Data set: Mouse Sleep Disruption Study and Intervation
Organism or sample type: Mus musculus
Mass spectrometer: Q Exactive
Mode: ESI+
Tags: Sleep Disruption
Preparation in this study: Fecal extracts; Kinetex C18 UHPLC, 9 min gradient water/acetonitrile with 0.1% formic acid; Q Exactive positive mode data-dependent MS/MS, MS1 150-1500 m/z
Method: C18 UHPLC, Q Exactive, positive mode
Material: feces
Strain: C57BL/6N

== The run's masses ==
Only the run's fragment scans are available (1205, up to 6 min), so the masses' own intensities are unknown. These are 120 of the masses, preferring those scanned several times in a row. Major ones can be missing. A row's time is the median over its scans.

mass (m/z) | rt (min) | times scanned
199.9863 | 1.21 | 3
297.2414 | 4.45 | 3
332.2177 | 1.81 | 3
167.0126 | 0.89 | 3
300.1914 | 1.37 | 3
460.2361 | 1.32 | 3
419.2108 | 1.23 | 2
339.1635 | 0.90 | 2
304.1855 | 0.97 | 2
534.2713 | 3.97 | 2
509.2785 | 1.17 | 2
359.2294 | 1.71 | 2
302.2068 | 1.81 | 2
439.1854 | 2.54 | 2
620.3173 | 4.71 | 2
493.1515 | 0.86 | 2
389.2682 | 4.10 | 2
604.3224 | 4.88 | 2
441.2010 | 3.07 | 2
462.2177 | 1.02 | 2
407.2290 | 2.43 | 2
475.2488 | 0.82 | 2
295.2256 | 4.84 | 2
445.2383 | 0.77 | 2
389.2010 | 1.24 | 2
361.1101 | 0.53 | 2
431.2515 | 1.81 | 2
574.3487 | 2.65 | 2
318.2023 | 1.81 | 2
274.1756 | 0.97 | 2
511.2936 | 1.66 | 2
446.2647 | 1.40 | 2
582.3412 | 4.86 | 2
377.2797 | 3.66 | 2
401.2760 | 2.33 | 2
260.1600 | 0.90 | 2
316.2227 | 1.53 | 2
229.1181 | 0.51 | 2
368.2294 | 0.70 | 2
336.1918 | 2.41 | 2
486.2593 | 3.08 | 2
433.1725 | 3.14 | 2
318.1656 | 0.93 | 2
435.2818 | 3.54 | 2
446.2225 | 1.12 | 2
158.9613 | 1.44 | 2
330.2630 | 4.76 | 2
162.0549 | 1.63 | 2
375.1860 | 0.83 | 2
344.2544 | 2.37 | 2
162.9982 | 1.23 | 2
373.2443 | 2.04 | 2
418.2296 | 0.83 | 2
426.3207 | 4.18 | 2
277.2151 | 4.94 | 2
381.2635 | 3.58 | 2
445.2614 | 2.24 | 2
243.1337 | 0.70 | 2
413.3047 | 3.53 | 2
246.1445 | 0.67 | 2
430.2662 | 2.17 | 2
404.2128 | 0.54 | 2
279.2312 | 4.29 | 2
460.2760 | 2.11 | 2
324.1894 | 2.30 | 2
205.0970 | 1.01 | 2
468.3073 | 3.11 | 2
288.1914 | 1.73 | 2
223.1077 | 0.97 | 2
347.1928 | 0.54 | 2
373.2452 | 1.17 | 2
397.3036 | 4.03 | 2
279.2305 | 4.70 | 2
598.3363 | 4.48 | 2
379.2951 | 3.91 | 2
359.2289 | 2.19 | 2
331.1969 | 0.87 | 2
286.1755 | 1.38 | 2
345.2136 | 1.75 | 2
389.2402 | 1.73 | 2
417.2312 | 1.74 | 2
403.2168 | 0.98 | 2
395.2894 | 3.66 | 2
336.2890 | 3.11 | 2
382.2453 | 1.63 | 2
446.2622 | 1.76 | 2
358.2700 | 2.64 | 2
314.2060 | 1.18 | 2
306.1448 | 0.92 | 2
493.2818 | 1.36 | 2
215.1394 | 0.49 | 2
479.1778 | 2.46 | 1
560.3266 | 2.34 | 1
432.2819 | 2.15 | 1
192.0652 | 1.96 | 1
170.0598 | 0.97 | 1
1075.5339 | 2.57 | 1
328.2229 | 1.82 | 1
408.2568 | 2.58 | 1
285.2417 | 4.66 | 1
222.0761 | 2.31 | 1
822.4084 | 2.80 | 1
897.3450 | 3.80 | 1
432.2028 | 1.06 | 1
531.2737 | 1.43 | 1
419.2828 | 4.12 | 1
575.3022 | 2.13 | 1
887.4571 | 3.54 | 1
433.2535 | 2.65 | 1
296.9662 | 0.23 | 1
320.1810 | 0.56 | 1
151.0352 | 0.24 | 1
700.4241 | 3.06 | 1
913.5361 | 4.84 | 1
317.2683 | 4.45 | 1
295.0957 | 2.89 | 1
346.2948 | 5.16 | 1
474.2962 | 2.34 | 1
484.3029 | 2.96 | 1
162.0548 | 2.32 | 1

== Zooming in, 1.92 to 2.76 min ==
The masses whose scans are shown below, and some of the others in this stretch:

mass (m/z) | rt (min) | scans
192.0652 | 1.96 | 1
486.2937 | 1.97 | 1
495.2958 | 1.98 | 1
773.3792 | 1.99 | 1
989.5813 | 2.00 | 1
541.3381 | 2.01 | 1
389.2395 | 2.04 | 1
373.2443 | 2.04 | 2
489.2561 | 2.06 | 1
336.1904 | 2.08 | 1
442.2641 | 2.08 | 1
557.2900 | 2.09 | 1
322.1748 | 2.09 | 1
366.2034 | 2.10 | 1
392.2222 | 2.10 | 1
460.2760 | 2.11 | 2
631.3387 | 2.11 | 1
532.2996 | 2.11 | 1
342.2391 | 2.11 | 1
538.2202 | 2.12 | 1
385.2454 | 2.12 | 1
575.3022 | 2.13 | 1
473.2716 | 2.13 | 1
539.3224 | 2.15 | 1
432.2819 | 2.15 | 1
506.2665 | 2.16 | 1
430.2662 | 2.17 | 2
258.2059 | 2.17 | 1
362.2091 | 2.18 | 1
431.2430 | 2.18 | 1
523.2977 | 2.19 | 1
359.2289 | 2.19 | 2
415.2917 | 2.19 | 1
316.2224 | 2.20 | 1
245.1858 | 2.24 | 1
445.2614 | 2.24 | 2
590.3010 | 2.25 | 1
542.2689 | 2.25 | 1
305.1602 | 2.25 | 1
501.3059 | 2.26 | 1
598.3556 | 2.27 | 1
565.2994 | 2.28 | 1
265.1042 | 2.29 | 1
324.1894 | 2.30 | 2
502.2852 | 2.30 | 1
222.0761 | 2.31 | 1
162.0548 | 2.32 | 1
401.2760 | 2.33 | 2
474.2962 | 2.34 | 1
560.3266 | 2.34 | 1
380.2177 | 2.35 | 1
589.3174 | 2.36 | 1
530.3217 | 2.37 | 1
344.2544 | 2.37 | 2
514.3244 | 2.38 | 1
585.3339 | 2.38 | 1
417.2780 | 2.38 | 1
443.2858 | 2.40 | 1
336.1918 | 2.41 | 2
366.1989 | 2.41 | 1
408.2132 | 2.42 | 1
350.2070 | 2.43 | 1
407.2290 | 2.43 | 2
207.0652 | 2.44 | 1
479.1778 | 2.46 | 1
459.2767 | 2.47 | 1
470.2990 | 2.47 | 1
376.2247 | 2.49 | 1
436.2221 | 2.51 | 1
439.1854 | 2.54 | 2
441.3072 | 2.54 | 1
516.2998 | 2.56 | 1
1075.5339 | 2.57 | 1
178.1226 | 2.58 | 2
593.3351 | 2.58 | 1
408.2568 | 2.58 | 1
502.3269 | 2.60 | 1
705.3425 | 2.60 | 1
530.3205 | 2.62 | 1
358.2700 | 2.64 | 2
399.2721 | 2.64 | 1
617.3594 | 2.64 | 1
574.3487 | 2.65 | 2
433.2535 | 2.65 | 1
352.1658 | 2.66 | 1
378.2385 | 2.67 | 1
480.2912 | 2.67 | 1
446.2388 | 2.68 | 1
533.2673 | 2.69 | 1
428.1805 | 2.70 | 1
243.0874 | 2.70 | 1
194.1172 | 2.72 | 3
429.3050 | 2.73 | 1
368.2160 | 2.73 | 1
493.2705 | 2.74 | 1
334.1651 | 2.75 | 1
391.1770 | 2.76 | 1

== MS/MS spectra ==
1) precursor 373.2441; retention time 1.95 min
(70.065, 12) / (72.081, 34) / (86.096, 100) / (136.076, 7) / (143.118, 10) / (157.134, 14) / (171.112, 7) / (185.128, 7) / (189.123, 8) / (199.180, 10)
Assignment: Ion C17H33N4O5+, likely [M+H]+ of C17H32N4O5; structure open. (p = 0.95).
Annotated peaks: 199.180 C11H23N2O+ loss of C6H10N2O4; 189.123 C8H17N2O3+ loss of C9H16N2O2; 185.128 C9H17N2O2+ loss of C8H16N2O3; 171.112 C8H15N2O2+; 157.134 C8H17N2O+; 143.118 C7H15N2O+; 136.076 C8H10NO+; 86.096 C5H12N+; 72.081 C4H10N+; 70.065 C4H8N+

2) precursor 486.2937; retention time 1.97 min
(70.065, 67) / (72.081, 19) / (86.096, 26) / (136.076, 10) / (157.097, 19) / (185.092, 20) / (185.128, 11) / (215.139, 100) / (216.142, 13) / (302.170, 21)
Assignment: Ion C22H40N5O7+, likely [M+H]+ of C22H39N5O7; structure open. (p = 0.99). Class: Polypeptides.
Possible structures for C22H39N5O7 [M+H]+ (probability): CC(C)CC(NC(=O)C(C)N)C(=O)NC(CO)C(=O)N1CCCC1C(=O)NC(C(=O)O)C(C)C (in silico) (0.06); CC(C)CC(N)C(=O)NC(C)C(=O)NC(CO)C(=O)N1CCCC1C(=O)NC(C(=O)O)C(C)C (in silico) (0.06); none of these (0.88)
Annotated peaks: 302.170 C13H24N3O5+ loss of C9H16N2O2; 215.139 C10H19N2O3+; 185.128 C9H17N2O2+; 185.092 C8H13N2O3+; 157.097 C7H13N2O2+; 136.076 C8H10NO+; 86.096 C5H12N+; 72.081 C4H10N+; 70.065 C4H8N+

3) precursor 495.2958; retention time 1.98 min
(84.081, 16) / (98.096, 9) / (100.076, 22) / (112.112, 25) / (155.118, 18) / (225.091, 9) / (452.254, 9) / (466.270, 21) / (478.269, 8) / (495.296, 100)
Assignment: Ion C28H39N4O4+, likely [M+H]+ of C28H38N4O4; structure open. (p = 0.98).
Possible structures for C28H38N4O4 [M+H]+ (probability): O=C1CC2NCCCNCCCCN(CCCN1)C(=O)CCc1ccc(O)c(c1)Oc1ccc2cc1 (in silico) (0.18); none of these (0.82)
Annotated peaks: 495.296 C28H39N4O4+ precursor; 478.269 C28H36N3O4+ loss of NH3; 466.270 C27H36N3O4+ loss of CH3N; 452.254 C26H34N3O4+ loss of C2H5N; 225.091 C15H13O2+; 155.118 C8H15N2O+; 112.112 C7H14N+; 100.076 C5H10NO+; 98.096 C6H12N+; 84.081 C5H10N+

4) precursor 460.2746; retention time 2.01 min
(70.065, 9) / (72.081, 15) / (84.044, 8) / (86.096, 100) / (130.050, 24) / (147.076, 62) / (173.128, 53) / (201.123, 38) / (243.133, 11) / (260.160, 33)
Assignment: Ion C20H38N5O7+, likely [M+H]+ of C20H37N5O7; structure open. (p = 0.96).
Annotated peaks: 260.160 C11H22N3O4+; 243.133 C11H19N2O4+; 201.123 C9H17N2O3+; 173.128 C8H17N2O2+; 147.076 C5H11N2O3+; 130.050 C5H8NO3+; 86.096 C5H12N+; 84.044 C4H6NO+; 72.081 C4H10N+; 70.065 C4H8N+

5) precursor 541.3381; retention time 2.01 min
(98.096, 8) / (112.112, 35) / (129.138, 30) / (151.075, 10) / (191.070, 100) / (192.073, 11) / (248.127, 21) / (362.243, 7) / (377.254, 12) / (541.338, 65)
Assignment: Ion C30H45N4O5+, likely [M+H]+ of C30H44N4O5; structure open. (p = 0.90).
Annotated peaks: 541.338 C30H45N4O5+ precursor; 377.254 C20H33N4O3+ loss of C10H12O2; 362.243 C20H32N3O3+ loss of C10H13NO2; 248.127 C14H18NO3+; 191.070 C11H11O3+; 151.075 C9H11O2+; 129.138 C7H17N2+; 112.112 C7H14N+; 98.096 C6H12N+

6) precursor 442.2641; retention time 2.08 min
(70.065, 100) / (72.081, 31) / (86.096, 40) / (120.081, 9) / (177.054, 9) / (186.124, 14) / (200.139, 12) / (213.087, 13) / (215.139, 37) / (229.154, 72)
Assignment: Appears at about the same time as scan 4, and together they fit one molecule, C20H37N5O7, as [M+H]+ there and [M+H-H2O]+ here. So this ion is probably C20H36N5O6+.
Possible structures for C20H35N5O6 [M+H]+ (probability): CCC(C)C(NC(=O)C1CCCN1C(=O)C(NC(=O)C(N)CC(N)=O)C(C)C)C(=O)O (in silico) (0.10); CC(C)CC(NC(=O)C1CCCN1C(=O)C(NC(=O)C(N)CC(N)=O)C(C)C)C(=O)O (in silico) (0.05); none of these (0.85)
Annotated peaks: 229.154 C11H21N2O3+; 215.139 C10H19N2O3+; 213.087 C9H13N2O4+; 200.139 C9H18N3O2+; 186.124 C8H16N3O2+; 177.054 C10H9O3+; 120.081 C8H10N+; 86.096 C5H12N+; 72.081 C4H10N+; 70.065 C4H8N+

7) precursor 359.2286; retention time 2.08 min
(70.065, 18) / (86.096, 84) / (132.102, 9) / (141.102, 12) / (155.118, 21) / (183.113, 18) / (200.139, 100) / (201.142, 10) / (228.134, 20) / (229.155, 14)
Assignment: [M+H]+ of C16H30N4O5; a weak lead is Asn-Leu-Ile, CCC(C)C(NC(=O)C(CC(C)C)NC(=O)C(N)CC(N)=O)C(=O)O or something close to it. (p = 0.52).
Annotated peaks: 229.155 C11H21N2O3+ loss of C5H10N2O2; 228.134 C10H18N3O3+ loss of C6H13NO2; 200.139 C9H18N3O2+ loss of C7H13NO3; 183.113 C9H15N2O2+ loss of C7H16N2O3; 155.118 C8H15N2O+; 141.102 C7H13N2O+; 132.102 C6H14NO2+; 86.096 C5H12N+; 70.065 C4H8N+

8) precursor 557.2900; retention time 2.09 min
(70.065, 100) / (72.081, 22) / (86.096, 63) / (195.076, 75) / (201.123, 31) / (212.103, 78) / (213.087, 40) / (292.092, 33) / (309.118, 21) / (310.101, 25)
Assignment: Ion C24H41N6O9+, likely [M+H]+ of C24H40N6O9; structure open. (p = 1.00).
Possible structures for C24H40N6O9 [M+H]+ (probability): CC(C)CC(NC(=O)C(CC(=O)O)NC(=O)C1CCCN1C(=O)C(N)CC(N)=O)C(=O)NC(C(=O)O)C(C)C (in silico) (0.05); CCC(C)C(NC(=O)C(CC(=O)O)NC(=O)C1CCCN1C(=O)C(N)CC(N)=O)C(=O)NC(C(=O)O)C(C)C (in silico) (0.05); none of these (0.90)
Annotated peaks: 292.092 C13H14N3O5+; 213.087 C9H13N2O4+; 212.103 C9H14N3O3+; 201.123 C9H17N2O3+; 195.076 C9H11N2O3+; 86.096 C5H12N+; 72.081 C4H10N+; 70.065 C4H8N+

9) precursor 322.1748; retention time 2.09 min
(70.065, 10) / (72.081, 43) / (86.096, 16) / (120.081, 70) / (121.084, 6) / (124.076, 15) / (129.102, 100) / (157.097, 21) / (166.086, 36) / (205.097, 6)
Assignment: [M+H]+ of C16H23N3O4; a weak lead is Val-Gly-Phe, CC(C)C(N)C(=O)NCC(=O)NC(Cc1ccccc1)C(=O)O or something close to it. (p = 0.67). Class: Polypeptides.
Annotated peaks: 205.097 C11H13N2O2+ loss of C5H11NO2; 166.086 C9H12NO2+ loss of C7H12N2O2; 157.097 C7H13N2O2+ loss of C9H11NO2; 129.102 C6H13N2O+ loss of C10H11NO3; 124.076 C7H10NO+ loss of C9H14N2O3; 120.081 C8H10N+; 86.096 C5H12N+; 72.081 C4H10N+; 70.065 C4H8N+

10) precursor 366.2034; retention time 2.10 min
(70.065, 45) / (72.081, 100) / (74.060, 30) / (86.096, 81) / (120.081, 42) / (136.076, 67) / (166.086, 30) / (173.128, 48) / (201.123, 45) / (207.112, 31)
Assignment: [M+H]+ of C18H27N3O5; a weak lead is Ser-Ile-Phe, CCC(C)C(NC(=O)C(N)CO)C(=O)NC(Cc1ccccc1)C(=O)O or something close to it. (p = 0.51).
Annotated peaks: 207.112 C11H15N2O2+ loss of C7H13NO3; 201.123 C9H17N2O3+ loss of C9H11NO2; 173.128 C8H17N2O2+ loss of C10H11NO3; 166.086 C9H12NO2+; 136.076 C8H10NO+; 120.081 C8H10N+; 86.096 C5H12N+; 74.060 C3H8NO+; 72.081 C4H10N+; 70.065 C4H8N+

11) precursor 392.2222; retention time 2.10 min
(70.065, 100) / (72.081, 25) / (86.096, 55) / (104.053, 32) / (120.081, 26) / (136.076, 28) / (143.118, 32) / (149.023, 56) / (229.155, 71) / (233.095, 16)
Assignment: Small ions: 143.118 C7H15N2O+, 136.076 C8H10NO+, 120.081 C8H10N+, 86.096 C5H12N+, 72.081 C4H10N+, 70.065 C4H8N+.

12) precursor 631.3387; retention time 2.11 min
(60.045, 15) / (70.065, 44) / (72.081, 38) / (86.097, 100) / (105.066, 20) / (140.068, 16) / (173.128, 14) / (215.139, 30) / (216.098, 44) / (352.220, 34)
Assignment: Ion C26H47N8O10+, likely [M+H]+ of C26H46N8O10; structure open. This scan alone may not settle the call. (p = 0.86).
Annotated peaks: 215.139 C10H19N2O3+; 173.128 C8H17N2O2+; 105.066 C3H9N2O2+; 86.097 C5H12N+; 72.081 C4H10N+; 70.065 C4H8N+; 60.045 C2H6NO+

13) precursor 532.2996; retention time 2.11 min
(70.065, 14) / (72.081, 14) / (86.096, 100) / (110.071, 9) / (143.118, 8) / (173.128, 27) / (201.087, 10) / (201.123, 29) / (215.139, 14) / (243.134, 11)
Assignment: Best ion formula, uncertain: C23H42N5O9+. This scan alone may not settle the call. (p = 0.75).
Annotated peaks: 243.134 C11H19N2O4+; 215.139 C10H19N2O3+; 201.123 C9H17N2O3+; 201.087 C8H13N2O4+; 173.128 C8H17N2O2+; 143.118 C7H15N2O+; 110.071 C5H8N3+; 86.096 C5H12N+; 72.081 C4H10N+; 70.065 C4H8N+

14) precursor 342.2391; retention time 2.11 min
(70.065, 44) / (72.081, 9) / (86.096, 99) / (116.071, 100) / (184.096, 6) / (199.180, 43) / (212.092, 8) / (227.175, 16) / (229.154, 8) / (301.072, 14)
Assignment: [M+H]+ of C17H31N3O4; a weak lead is Ile-Ile-Pro, CCC(C)C(N)C(=O)NC(C(=O)N1CCCC1C(=O)O)C(C)CC or something close to it. (p = 0.52). Class: Carboxylic acids and derivatives.
Possible structures for C17H31N3O4 [M+H]+ (probability): Ile-Ile-Pro, CCC(C)C(N)C(=O)NC(C(=O)N1CCCC1C(=O)O)C(C)CC (0.25); Ile-Leu-Pro, CCC(C)C(N)C(=O)NC(CC(C)C)C(=O)N1CCCC1C(=O)O (0.08); Leu-Ile-Pro, CCC(C)C(NC(=O)C(N)CC(C)C)C(=O)N1CCCC1C(=O)O (0.05); Leu-Leu-Pro, CC(C)CC(N)C(=O)NC(CC(C)C)C(=O)N1CCCC1C(=O)O (0.05); none of these (0.57)
Annotated peaks: 229.154 C11H21N2O3+ loss of C6H11NO; 227.175 C12H23N2O2+ loss of C5H9NO2; 212.092 C10H14NO4+ loss of C7H18N2; 199.180 C11H23N2O+ loss of C6H9NO3; 184.096 C9H14NO3+ loss of C8H18N2O; 116.071 C5H10NO2+; 86.096 C5H12N+; 72.081 C4H10N+; 70.065 C4H8N+

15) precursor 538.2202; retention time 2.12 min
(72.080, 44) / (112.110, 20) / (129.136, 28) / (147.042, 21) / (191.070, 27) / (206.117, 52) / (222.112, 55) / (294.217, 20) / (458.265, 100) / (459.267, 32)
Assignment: Ion C25H36N3O8S+, likely [M+H]+ of C25H35N3O8S; structure open. (p = 0.89).
Annotated peaks: 458.265 C25H36N3O5+ loss of SO3; 294.217 C16H28N3O2+; 222.112 C12H16NO3+; 206.117 C12H16NO2+; 191.070 C11H11O3+; 147.042 C7H5N3O+•

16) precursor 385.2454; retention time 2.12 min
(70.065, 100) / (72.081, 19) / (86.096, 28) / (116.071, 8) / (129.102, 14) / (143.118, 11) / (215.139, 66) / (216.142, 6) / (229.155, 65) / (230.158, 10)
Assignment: Ion C18H33N4O5+, likely [M+H]+ of C18H32N4O5; structure open. (p = 0.97).
Annotated peaks: 229.155 C11H21N2O3+ loss of C7H12N2O2; 215.139 C10H19N2O3+ loss of C8H14N2O2; 143.118 C7H15N2O+; 129.102 C6H13N2O+; 116.071 C5H10NO2+; 86.096 C5H12N+; 72.081 C4H10N+; 70.065 C4H8N+

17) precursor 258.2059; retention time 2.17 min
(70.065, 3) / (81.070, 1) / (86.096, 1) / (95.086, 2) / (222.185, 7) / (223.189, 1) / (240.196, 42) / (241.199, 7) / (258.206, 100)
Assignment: Ion C14H28NO3+, likely [M+H]+ of C14H27NO3; structure open. (p = 0.95).
Possible structures for C14H27NO3 [M+H]+ (probability): CC1NC(CCCCCCCC(=O)O)CCC1O (0.21); none of these (0.79)
Annotated peaks: 258.206 C14H28NO3+ precursor; 240.196 C14H26NO2+ loss of H2O; 222.185 C14H24NO+ loss of 2 H2O; 70.065 C4H8N+ loss of C10H20O3

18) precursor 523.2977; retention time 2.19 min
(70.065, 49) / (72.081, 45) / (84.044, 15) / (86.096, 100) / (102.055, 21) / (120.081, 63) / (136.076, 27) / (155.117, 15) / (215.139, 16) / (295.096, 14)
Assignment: Tentative formulas, best first: C25H44N2NaO8+ 0.14. Small ions: 136.076 C8H10NO+, 120.081 C8H10N+, 102.055 C4H8NO2+, 86.096 C5H12N+, 84.044 C4H6NO+, 72.081 C4H10N+, 70.065 C4H8N+.

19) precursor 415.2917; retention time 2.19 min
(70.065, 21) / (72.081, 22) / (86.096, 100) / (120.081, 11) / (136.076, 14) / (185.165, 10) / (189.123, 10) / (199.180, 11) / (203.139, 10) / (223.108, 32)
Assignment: Ion C20H39N4O5+, likely [M+H]+ of C20H38N4O5; structure open. (p = 0.93).
Annotated peaks: 223.108 C11H15N2O3+; 203.139 C9H19N2O3+; 199.180 C11H23N2O+; 189.123 C8H17N2O3+; 185.165 C10H21N2O+; 136.076 C8H10NO+; 120.081 C8H10N+; 86.096 C5H12N+; 72.081 C4H10N+; 70.065 C4H8N+

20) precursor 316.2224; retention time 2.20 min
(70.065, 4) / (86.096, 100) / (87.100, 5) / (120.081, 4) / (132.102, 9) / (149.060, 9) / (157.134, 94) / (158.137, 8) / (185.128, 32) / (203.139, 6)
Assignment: Ion C15H30N3O4+, likely [M+H]+ of C15H29N3O4; structure open. (p = 1.00).
Possible structures for C15H29N3O4 [M+H]+ (probability): Ala-Ile-Ile, CCC(C)C(NC(=O)C(NC(=O)C(C)N)C(C)CC)C(=O)O (0.08); Ala-Ile-Leu, CCC(C)C(NC(=O)C(C)N)C(=O)NC(CC(C)C)C(=O)O (0.06); Ala-Leu-Ile, CCC(C)C(NC(=O)C(CC(C)C)NC(=O)C(C)N)C(=O)O (0.05); Ala-Leu-Leu, CC(C)CC(NC(=O)C(CC(C)C)NC(=O)C(C)N)C(=O)O (0.03); none of these (0.78)
Annotated peaks: 203.139 C9H19N2O3+ loss of C6H11NO; 185.128 C9H17N2O2+ loss of C6H13NO2; 157.134 C8H17N2O+ loss of C7H13NO3; 149.060 C9H9O2+; 132.102 C6H14NO2+ loss of C9H16N2O2; 86.096 C5H12N+

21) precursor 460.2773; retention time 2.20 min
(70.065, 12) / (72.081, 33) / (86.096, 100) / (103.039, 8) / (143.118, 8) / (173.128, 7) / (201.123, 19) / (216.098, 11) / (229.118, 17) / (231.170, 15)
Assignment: Ion C20H38N5O7+, likely [M+H]+ of C20H37N5O7; structure open. This scan alone may not settle the call. (p = 0.86).
Annotated peaks: 231.170 C11H23N2O3+; 229.118 C10H17N2O4+; 216.098 C8H14N3O4+; 201.123 C9H17N2O3+; 173.128 C8H17N2O2+; 143.118 C7H15N2O+; 103.039 C4H7O3+; 86.096 C5H12N+; 72.081 C4H10N+; 70.065 C4H8N+

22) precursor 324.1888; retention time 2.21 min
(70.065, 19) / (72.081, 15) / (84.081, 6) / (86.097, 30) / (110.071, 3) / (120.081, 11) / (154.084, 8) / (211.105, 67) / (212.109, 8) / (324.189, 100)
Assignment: Ion C14H27N3NaO4+, likely [M+Na]+ of C14H27N3O4; structure open. (p = 0.95).
Annotated peaks: 324.189 C14H27N3NaO4+ precursor; 211.105 C8H16N2NaO3+ loss of C6H11NO; 154.084 C6H13NNaO2+ loss of C8H14N2O2; 120.081 C8H10N+; 86.097 C5H12N+; 84.081 C5H10N+; 72.081 C4H10N+; 70.065 C4H8N+

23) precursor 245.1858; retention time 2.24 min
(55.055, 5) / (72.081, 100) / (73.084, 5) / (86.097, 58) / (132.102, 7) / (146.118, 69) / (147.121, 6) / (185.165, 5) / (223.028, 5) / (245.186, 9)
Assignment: Ion C12H25N2O3+, likely [M+H]+ of C12H24N2O3; structure open. (p = 1.00). Class: Carboxylic acids and derivatives.
Annotated peaks: 245.186 C12H25N2O3+ precursor; 185.165 C10H21N2O+ loss of C2H4O2; 146.118 C7H16NO2+ loss of C5H9NO; 132.102 C6H14NO2+ loss of C6H11NO; 86.097 C5H12N+ loss of C7H13NO3; 72.081 C4H10N+ loss of C8H15NO3; 55.055 C4H7+ loss of C8H18N2O3

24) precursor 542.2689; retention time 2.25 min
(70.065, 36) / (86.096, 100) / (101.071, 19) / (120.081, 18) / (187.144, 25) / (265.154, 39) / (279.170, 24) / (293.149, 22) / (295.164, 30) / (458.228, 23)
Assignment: Ion C25H40N3O10+, likely [M+H]+ of C25H39N3O10; structure open. (p = 0.94).
Possible structures for C25H39N3O10 [M+H]+ (probability): CC(C)CC(NC(=O)C(NCC(=O)C(O)C(O)C(O)CO)C(C)O)C(=O)NC(Cc1ccccc1)C(=O)O (in silico) (0.16); CCC(C)C(NC(=O)C(NCC(=O)C(O)C(O)C(O)CO)C(C)O)C(=O)NC(Cc1ccccc1)C(=O)O (in silico) (0.03); none of these (0.81)
Annotated peaks: 458.228 C24H32N3O6+; 295.164 C15H23N2O4+; 293.149 C15H21N2O4+; 279.170 C15H23N2O3+; 265.154 C14H21N2O3+; 187.144 C9H19N2O2+; 120.081 C8H10N+; 101.071 C4H9N2O+; 86.096 C5H12N+; 70.065 C4H8N+

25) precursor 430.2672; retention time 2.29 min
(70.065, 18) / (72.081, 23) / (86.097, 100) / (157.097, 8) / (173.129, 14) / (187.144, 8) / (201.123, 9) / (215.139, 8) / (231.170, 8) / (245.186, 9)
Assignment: Ion C19H36N5O6+, likely [M+H]+ of C19H35N5O6; structure open. (p = 0.76).
Annotated peaks: 245.186 C12H25N2O3+ loss of C7H11N3O3; 231.170 C11H23N2O3+ loss of C8H13N3O3; 215.139 C10H19N2O3+; 201.123 C9H17N2O3+; 187.144 C9H19N2O2+; 173.129 C8H17N2O2+; 157.097 C7H13N2O2+; 86.097 C5H12N+; 72.081 C4H10N+; 70.065 C4H8N+

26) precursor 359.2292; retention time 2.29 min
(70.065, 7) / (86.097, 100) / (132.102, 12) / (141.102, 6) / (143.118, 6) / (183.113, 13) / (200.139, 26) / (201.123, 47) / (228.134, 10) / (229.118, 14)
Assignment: [M+H]+ of C16H30N4O5; a weak lead is Asn-Ile-Leu, CCC(C)C(NC(=O)C(N)CC(N)=O)C(=O)NC(CC(C)C)C(=O)O or something close to it. (p = 0.52). Class: Polypeptides.
Annotated peaks: 229.118 C10H17N2O4+ loss of C6H14N2O; 228.134 C10H18N3O3+ loss of C6H13NO2; 201.123 C9H17N2O3+ loss of C7H14N2O2; 200.139 C9H18N3O2+ loss of C7H13NO3; 183.113 C9H15N2O2+ loss of C7H16N2O3; 143.118 C7H15N2O+; 141.102 C7H13N2O+; 132.102 C6H14NO2+; 86.097 C5H12N+; 70.065 C4H8N+

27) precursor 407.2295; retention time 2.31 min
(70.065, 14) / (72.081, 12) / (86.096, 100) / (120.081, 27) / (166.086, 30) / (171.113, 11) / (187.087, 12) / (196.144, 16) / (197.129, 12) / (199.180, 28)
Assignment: [M+H]+ of C20H30N4O5; a weak lead is Gln-Ile-Phe, CCC(C)C(NC(=O)C(N)CCC(N)=O)C(=O)NC(Cc1ccccc1)C(=O)O or something close to it. (p = 0.52). Class: Polypeptides.
Possible structures for C20H30N4O5 [M+H]+ (probability): Gln-Ile-Phe, CCC(C)C(NC(=O)C(N)CCC(N)=O)C(=O)NC(Cc1ccccc1)C(=O)O (0.26); Gln-Leu-Phe, CC(C)CC(NC(=O)C(N)CCC(N)=O)C(=O)NC(Cc1ccccc1)C(=O)O (0.08); none of these (0.66)
Annotated peaks: 199.180 C11H23N2O+; 197.129 C10H17N2O2+; 196.144 C10H18N3O+; 187.087 C11H11N2O+; 171.113 C8H15N2O2+; 166.086 C9H12NO2+; 120.081 C8H10N+; 86.096 C5H12N+; 72.081 C4H10N+; 70.065 C4H8N+

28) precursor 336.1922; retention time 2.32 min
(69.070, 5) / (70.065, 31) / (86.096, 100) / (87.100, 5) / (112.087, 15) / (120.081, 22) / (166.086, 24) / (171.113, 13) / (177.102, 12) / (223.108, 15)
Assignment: [M+H]+ of C17H25N3O4; a weak lead is Ile-Gly-Phe, CCC(C)C(N)C(=O)NCC(=O)NC(Cc1ccccc1)C(=O)O or something close to it. (p = 0.60). Class: Polypeptides.
Annotated peaks: 223.108 C11H15N2O3+ loss of C6H11NO; 177.102 C10H13N2O+ loss of C7H13NO3; 171.113 C8H15N2O2+ loss of C9H11NO2; 166.086 C9H12NO2+ loss of C8H14N2O2; 120.081 C8H10N+; 112.087 C5H10N3+; 86.096 C5H12N+; 70.065 C4H8N+; 69.070 C5H9+

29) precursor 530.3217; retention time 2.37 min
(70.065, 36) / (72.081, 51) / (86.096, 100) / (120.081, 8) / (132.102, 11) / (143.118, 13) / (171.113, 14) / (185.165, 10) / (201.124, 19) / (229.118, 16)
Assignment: Tentative formulas, best first: C29H44N3O6+ 0.31. Small ions: 143.118 C7H15N2O+, 120.081 C8H10N+, 86.096 C5H12N+, 72.081 C4H10N+, 70.065 C4H8N+.

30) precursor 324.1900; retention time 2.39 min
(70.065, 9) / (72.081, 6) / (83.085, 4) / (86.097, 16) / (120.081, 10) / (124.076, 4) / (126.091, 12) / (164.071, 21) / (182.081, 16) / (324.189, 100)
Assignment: Best ion formula, uncertain: C14H27N3NaO4+. This scan alone may not settle the call. (p = 0.67).
Annotated peaks: 324.189 C14H27N3NaO4+ precursor; 182.081 C9H12NO3+; 164.071 C9H10NO2+; 126.091 C7H12NO+ loss of C7H15N2NaO3; 124.076 C7H10NO+; 120.081 C8H10N+; 86.097 C5H12N+; 83.085 C6H11+; 72.081 C4H10N+; 70.065 C4H8N+

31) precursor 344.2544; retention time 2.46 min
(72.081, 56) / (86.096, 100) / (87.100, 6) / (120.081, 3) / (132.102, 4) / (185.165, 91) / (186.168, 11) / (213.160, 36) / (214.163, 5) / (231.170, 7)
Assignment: Ion C17H34N3O4+, likely [M+H]+ of C17H33N3O4; structure open. (p = 0.99). Class: Polypeptides.
Possible structures for C17H33N3O4 [M+H]+ (probability): Val-Ile-Ile, CCC(C)C(NC(=O)C(NC(=O)C(N)C(C)C)C(C)CC)C(=O)O (0.06); Val-Ile-Leu, CCC(C)C(NC(=O)C(N)C(C)C)C(=O)NC(CC(C)C)C(=O)O (0.04); Val-Leu-Ile, CCC(C)C(NC(=O)C(CC(C)C)NC(=O)C(N)C(C)C)C(=O)O (0.03); none of these (0.87)
Annotated peaks: 231.170 C11H23N2O3+ loss of C6H11NO; 213.160 C11H21N2O2+ loss of C6H13NO2; 185.165 C10H21N2O+ loss of C7H13NO3; 132.102 C6H14NO2+; 86.096 C5H12N+; 72.081 C4H10N+

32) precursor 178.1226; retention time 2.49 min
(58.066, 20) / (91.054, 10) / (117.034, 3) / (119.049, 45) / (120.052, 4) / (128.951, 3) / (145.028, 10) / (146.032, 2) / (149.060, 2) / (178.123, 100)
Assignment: Ion C11H16NO+, likely [M]+ of C11H16NO; structure open. This scan alone may not settle the call. (p = 0.77).
Possible structures for C11H16NO [M]+ (probability): (3-formylphenyl)methyl-trimethylazanium, C[N+](C)(C)Cc1cccc(C=O)c1 (0.23); trimethyl(phenacyl)azanium, C[N+](C)(C)CC(=O)c1ccccc1 (0.13); (2-formylphenyl)methyl-trimethylazanium, C[N+](C)(C)Cc1ccccc1C=O (0.08); (4-formylphenyl)methyl-trimethylazanium, C[N+](C)(C)Cc1ccc(C=O)cc1 (0.03); none of these (0.53)
Annotated peaks: 178.123 C11H16NO+ precursor; 119.049 C8H7O+ loss of C3H9N; 91.054 C7H7+ loss of C4H9NO; 58.066 C3H8N+ loss of C8H8O

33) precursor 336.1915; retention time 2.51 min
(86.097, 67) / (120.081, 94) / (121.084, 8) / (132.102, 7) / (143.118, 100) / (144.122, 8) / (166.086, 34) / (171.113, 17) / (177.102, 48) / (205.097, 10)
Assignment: [M+H]+ of C17H25N3O4; a weak lead is Gly-Leu-Phe, CC(C)CC(NC(=O)CN)C(=O)NC(Cc1ccccc1)C(=O)O or something close to it. (p = 0.52).
Possible structures for C17H25N3O4 [M+H]+ (probability): Gly-Leu-Phe, CC(C)CC(NC(=O)CN)C(=O)NC(Cc1ccccc1)C(=O)O (0.29); Gly-Phe-Leu, CC(C)CC(NC(=O)C(Cc1ccccc1)NC(=O)CN)C(=O)O (0.05); Gly-Phe-Ile, CCC(C)C(NC(=O)C(Cc1ccccc1)NC(=O)CN)C(=O)O (0.05); Gly-Ile-Phe, CCC(C)C(NC(=O)CN)C(=O)NC(Cc1ccccc1)C(=O)O (0.05); none of these (0.56)
Annotated peaks: 205.097 C11H13N2O2+ loss of C6H13NO2; 177.102 C10H13N2O+ loss of C7H13NO3; 171.113 C8H15N2O2+ loss of C9H11NO2; 166.086 C9H12NO2+ loss of C8H14N2O2; 143.118 C7H15N2O+ loss of C10H11NO3; 132.102 C6H14NO2+; 120.081 C8H10N+; 86.097 C5H12N+

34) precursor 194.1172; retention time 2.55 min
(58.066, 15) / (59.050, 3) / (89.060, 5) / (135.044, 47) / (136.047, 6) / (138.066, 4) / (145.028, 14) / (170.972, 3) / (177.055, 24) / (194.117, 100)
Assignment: Best ion formula, uncertain: C11H16NO2+. (p = 0.79).
Possible structures for C11H16NO2 [M]+ (probability): (4-carboxyphenyl)methyl-trimethylazanium, C[N+](C)(C)Cc1ccc(C(=O)O)cc1 (0.16); none of these (0.84)
Annotated peaks: 194.117 C11H16NO2+ precursor; 135.044 C8H7O2+ loss of C3H9N; 59.050 C3H7O+ loss of C8H9NO; 58.066 C3H8N+ loss of C8H8O2

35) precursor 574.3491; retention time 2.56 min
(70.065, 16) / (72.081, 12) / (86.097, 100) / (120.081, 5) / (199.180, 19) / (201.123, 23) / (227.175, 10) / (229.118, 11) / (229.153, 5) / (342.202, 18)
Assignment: Small ions: 86.097 C5H12N+, 72.081 C4H10N+, 70.065 C4H8N+.

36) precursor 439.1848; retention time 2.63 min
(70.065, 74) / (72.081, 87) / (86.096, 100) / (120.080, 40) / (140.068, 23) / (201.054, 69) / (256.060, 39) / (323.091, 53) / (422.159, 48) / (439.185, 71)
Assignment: Ion C24H27N2O6+, likely [M+H]+ of C24H26N2O6; structure open. This scan alone may not settle the call. (p = 0.78).
Annotated peaks: 439.185 C24H27N2O6+ precursor; 422.159 C24H24NO6+ loss of NH3; 323.091 C19H15O5+ loss of C5H12N2O; 256.060 C14H10NO4+ loss of C10H17NO2; 201.054 C12H9O3+; 120.080 C8H10N+; 86.096 C5H12N+; 72.081 C4H10N+; 70.065 C4H8N+

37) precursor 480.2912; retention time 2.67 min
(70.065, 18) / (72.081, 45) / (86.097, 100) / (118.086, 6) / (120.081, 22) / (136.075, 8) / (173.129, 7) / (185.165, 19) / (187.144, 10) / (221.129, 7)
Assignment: Small ions: 120.081 C8H10N+, 118.086 C5H12NO2+, 86.097 C5H12N+, 72.081 C4H10N+, 70.065 C4H8N+.

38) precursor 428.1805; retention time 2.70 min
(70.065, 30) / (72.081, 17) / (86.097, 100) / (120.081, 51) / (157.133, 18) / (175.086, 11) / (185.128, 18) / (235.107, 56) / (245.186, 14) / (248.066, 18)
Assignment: [M+H]+ of C22H25N3O6; a weak lead is Asp-Phe-Phe, NC(CC(=O)O)C(=O)NC(Cc1ccccc1)C(=O)NC(Cc1ccccc1)C(=O)O or something close to it. (p = 0.51).
Annotated peaks: 248.066 C11H10N3O4+ loss of C11H16O2; 235.107 C12H15N2O3+ loss of C10H11NO3; 185.128 C9H17N2O2+; 175.086 C10H11N2O+; 157.133 C8H17N2O+; 120.081 C8H10N+; 86.097 C5H12N+; 72.081 C4H10N+; 70.065 C4H8N+

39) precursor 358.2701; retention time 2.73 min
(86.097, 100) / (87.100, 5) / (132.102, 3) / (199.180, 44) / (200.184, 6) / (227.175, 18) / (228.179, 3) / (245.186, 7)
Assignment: Ion C18H36N3O4+, likely [M+H]+ of C18H35N3O4; structure open. (p = 0.99).
Possible structures for C18H35N3O4 [M+H]+ (probability): Leu-leu-leu, CC(C)CC(N)C(=O)NC(CC(C)C)C(=O)NC(CC(C)C)C(=O)O (0.15); Ile-Ile-Ile, CCC(C)C(N)C(=O)NC(C(=O)NC(C(=O)O)C(C)CC)C(C)CC (0.04); none of these (0.81)
Annotated peaks: 245.186 C12H25N2O3+ loss of C6H11NO; 227.175 C12H23N2O2+ loss of C6H13NO2; 199.180 C11H23N2O+ loss of C7H13NO3; 86.097 C5H12N+

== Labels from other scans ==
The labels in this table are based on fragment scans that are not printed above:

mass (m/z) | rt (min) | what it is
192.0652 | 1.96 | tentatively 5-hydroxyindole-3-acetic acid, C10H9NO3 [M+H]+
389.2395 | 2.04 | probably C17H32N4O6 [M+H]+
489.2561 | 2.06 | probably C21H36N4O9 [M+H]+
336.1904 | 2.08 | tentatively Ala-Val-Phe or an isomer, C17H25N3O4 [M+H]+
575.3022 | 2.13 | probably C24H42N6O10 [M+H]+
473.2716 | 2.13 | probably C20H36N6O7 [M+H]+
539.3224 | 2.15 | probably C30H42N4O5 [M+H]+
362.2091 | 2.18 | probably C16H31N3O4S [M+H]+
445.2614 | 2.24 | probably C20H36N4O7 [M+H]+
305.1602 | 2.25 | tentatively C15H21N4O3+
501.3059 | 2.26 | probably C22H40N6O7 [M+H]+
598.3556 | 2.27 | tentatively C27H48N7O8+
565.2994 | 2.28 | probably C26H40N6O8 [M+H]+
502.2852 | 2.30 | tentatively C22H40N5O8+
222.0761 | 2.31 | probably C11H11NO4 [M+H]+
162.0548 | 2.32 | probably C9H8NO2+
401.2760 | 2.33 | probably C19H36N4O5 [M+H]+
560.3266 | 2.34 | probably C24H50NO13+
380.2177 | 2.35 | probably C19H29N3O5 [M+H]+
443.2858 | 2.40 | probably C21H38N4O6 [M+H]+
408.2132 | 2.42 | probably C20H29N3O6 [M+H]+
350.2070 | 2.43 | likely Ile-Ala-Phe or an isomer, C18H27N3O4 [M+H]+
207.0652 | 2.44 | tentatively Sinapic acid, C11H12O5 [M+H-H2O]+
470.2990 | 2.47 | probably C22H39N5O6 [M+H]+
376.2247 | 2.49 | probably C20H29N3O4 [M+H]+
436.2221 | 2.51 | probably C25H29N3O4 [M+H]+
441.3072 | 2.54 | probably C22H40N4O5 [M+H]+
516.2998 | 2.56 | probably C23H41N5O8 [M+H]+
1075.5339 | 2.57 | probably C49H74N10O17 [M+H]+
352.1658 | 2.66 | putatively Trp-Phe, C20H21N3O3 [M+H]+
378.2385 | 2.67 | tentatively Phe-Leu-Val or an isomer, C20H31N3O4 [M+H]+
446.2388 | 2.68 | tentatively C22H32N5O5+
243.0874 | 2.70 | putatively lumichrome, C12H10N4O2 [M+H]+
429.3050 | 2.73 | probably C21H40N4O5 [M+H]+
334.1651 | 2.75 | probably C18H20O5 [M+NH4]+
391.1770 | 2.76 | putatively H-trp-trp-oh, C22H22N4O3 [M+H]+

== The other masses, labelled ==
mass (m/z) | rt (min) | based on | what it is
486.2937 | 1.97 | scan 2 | probably C22H39N5O7 [M+H]+
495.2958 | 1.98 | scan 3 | probably C28H38N4O4 [M+H]+
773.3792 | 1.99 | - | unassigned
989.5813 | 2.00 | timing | probably [2M+H]+ of the molecule that gives 495.2958 (C28H38N4O4)
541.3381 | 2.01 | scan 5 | probably C30H44N4O5 [M+H]+
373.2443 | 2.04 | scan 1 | probably C17H32N4O5 [M+H]+
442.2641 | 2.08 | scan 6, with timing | probably [M+H-H2O]+ of the molecule that gives 460.2760 (C20H37N5O7)
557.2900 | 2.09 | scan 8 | probably C24H40N6O9 [M+H]+
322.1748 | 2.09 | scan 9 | tentatively Val-Gly-Phe or an isomer, C16H23N3O4 [M+H]+
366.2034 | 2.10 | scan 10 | tentatively Ser-Ile-Phe or an isomer, C18H27N3O5 [M+H]+
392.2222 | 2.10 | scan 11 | unassigned
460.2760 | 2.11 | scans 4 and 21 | probably C20H37N5O7 [M+H]+
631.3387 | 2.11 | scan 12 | probably C26H46N8O10 [M+H]+
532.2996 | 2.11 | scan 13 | tentatively C23H42N5O9+
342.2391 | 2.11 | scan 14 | tentatively Ile-Ile-Pro or an isomer, C17H31N3O4 [M+H]+
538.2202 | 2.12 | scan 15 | probably C25H35N3O8S [M+H]+
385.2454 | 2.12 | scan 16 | probably C18H32N4O5 [M+H]+
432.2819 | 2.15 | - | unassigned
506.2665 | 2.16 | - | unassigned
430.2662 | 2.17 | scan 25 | probably C19H35N5O6 [M+H]+
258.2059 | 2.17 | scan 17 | probably C14H27NO3 [M+H]+
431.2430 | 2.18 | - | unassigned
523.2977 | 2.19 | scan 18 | unassigned
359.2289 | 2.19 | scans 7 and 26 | tentatively Asn-Leu-Ile or an isomer, C16H30N4O5 [M+H]+
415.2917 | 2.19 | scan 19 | probably C20H38N4O5 [M+H]+
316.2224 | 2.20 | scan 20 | probably C15H29N3O4 [M+H]+
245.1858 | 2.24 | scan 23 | probably C12H24N2O3 [M+H]+
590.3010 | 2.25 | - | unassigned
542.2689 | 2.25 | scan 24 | probably C25H39N3O10 [M+H]+
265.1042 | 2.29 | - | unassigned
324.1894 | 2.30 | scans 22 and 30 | probably C14H27N3O4 [M+Na]+
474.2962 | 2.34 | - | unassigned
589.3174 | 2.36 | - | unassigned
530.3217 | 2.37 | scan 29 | unassigned
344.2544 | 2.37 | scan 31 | probably C17H33N3O4 [M+H]+
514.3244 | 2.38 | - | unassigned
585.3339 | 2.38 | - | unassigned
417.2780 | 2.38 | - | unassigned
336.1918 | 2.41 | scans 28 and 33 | tentatively Ile-Gly-Phe or an isomer, C17H25N3O4 [M+H]+
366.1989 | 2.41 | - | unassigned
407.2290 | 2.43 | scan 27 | tentatively Gln-Ile-Phe or an isomer, C20H30N4O5 [M+H]+
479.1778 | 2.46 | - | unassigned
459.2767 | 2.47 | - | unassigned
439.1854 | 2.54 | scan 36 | probably C24H26N2O6 [M+H]+
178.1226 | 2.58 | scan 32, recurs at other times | probably C11H16NO [M]+ (perhaps background, or a peak's tail)
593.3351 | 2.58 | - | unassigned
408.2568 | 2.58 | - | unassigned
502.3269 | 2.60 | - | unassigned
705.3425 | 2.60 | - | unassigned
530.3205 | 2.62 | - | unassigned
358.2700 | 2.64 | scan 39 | probably C18H35N3O4 [M+H]+
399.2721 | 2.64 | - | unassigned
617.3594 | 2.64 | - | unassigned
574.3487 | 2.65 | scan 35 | unassigned
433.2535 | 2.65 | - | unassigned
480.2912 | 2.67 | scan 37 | unassigned
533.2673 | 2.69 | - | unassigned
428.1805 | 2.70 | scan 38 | tentatively Asp-Phe-Phe or an isomer, C22H25N3O6 [M+H]+
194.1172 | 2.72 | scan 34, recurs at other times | tentatively C11H16NO2+ (perhaps background, or a peak's tail)
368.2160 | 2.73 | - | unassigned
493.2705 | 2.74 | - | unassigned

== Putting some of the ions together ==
- At 1.98 min, 2 masses probably come from one molecule, C28H38N4O4: 495.2958 [M+H]+ and 989.5813 [2M+H]+.
- At 2.11 min, 2 masses probably come from one molecule, C20H37N5O7: 460.2760 [M+H]+ and 442.2641 [M+H-H2O]+.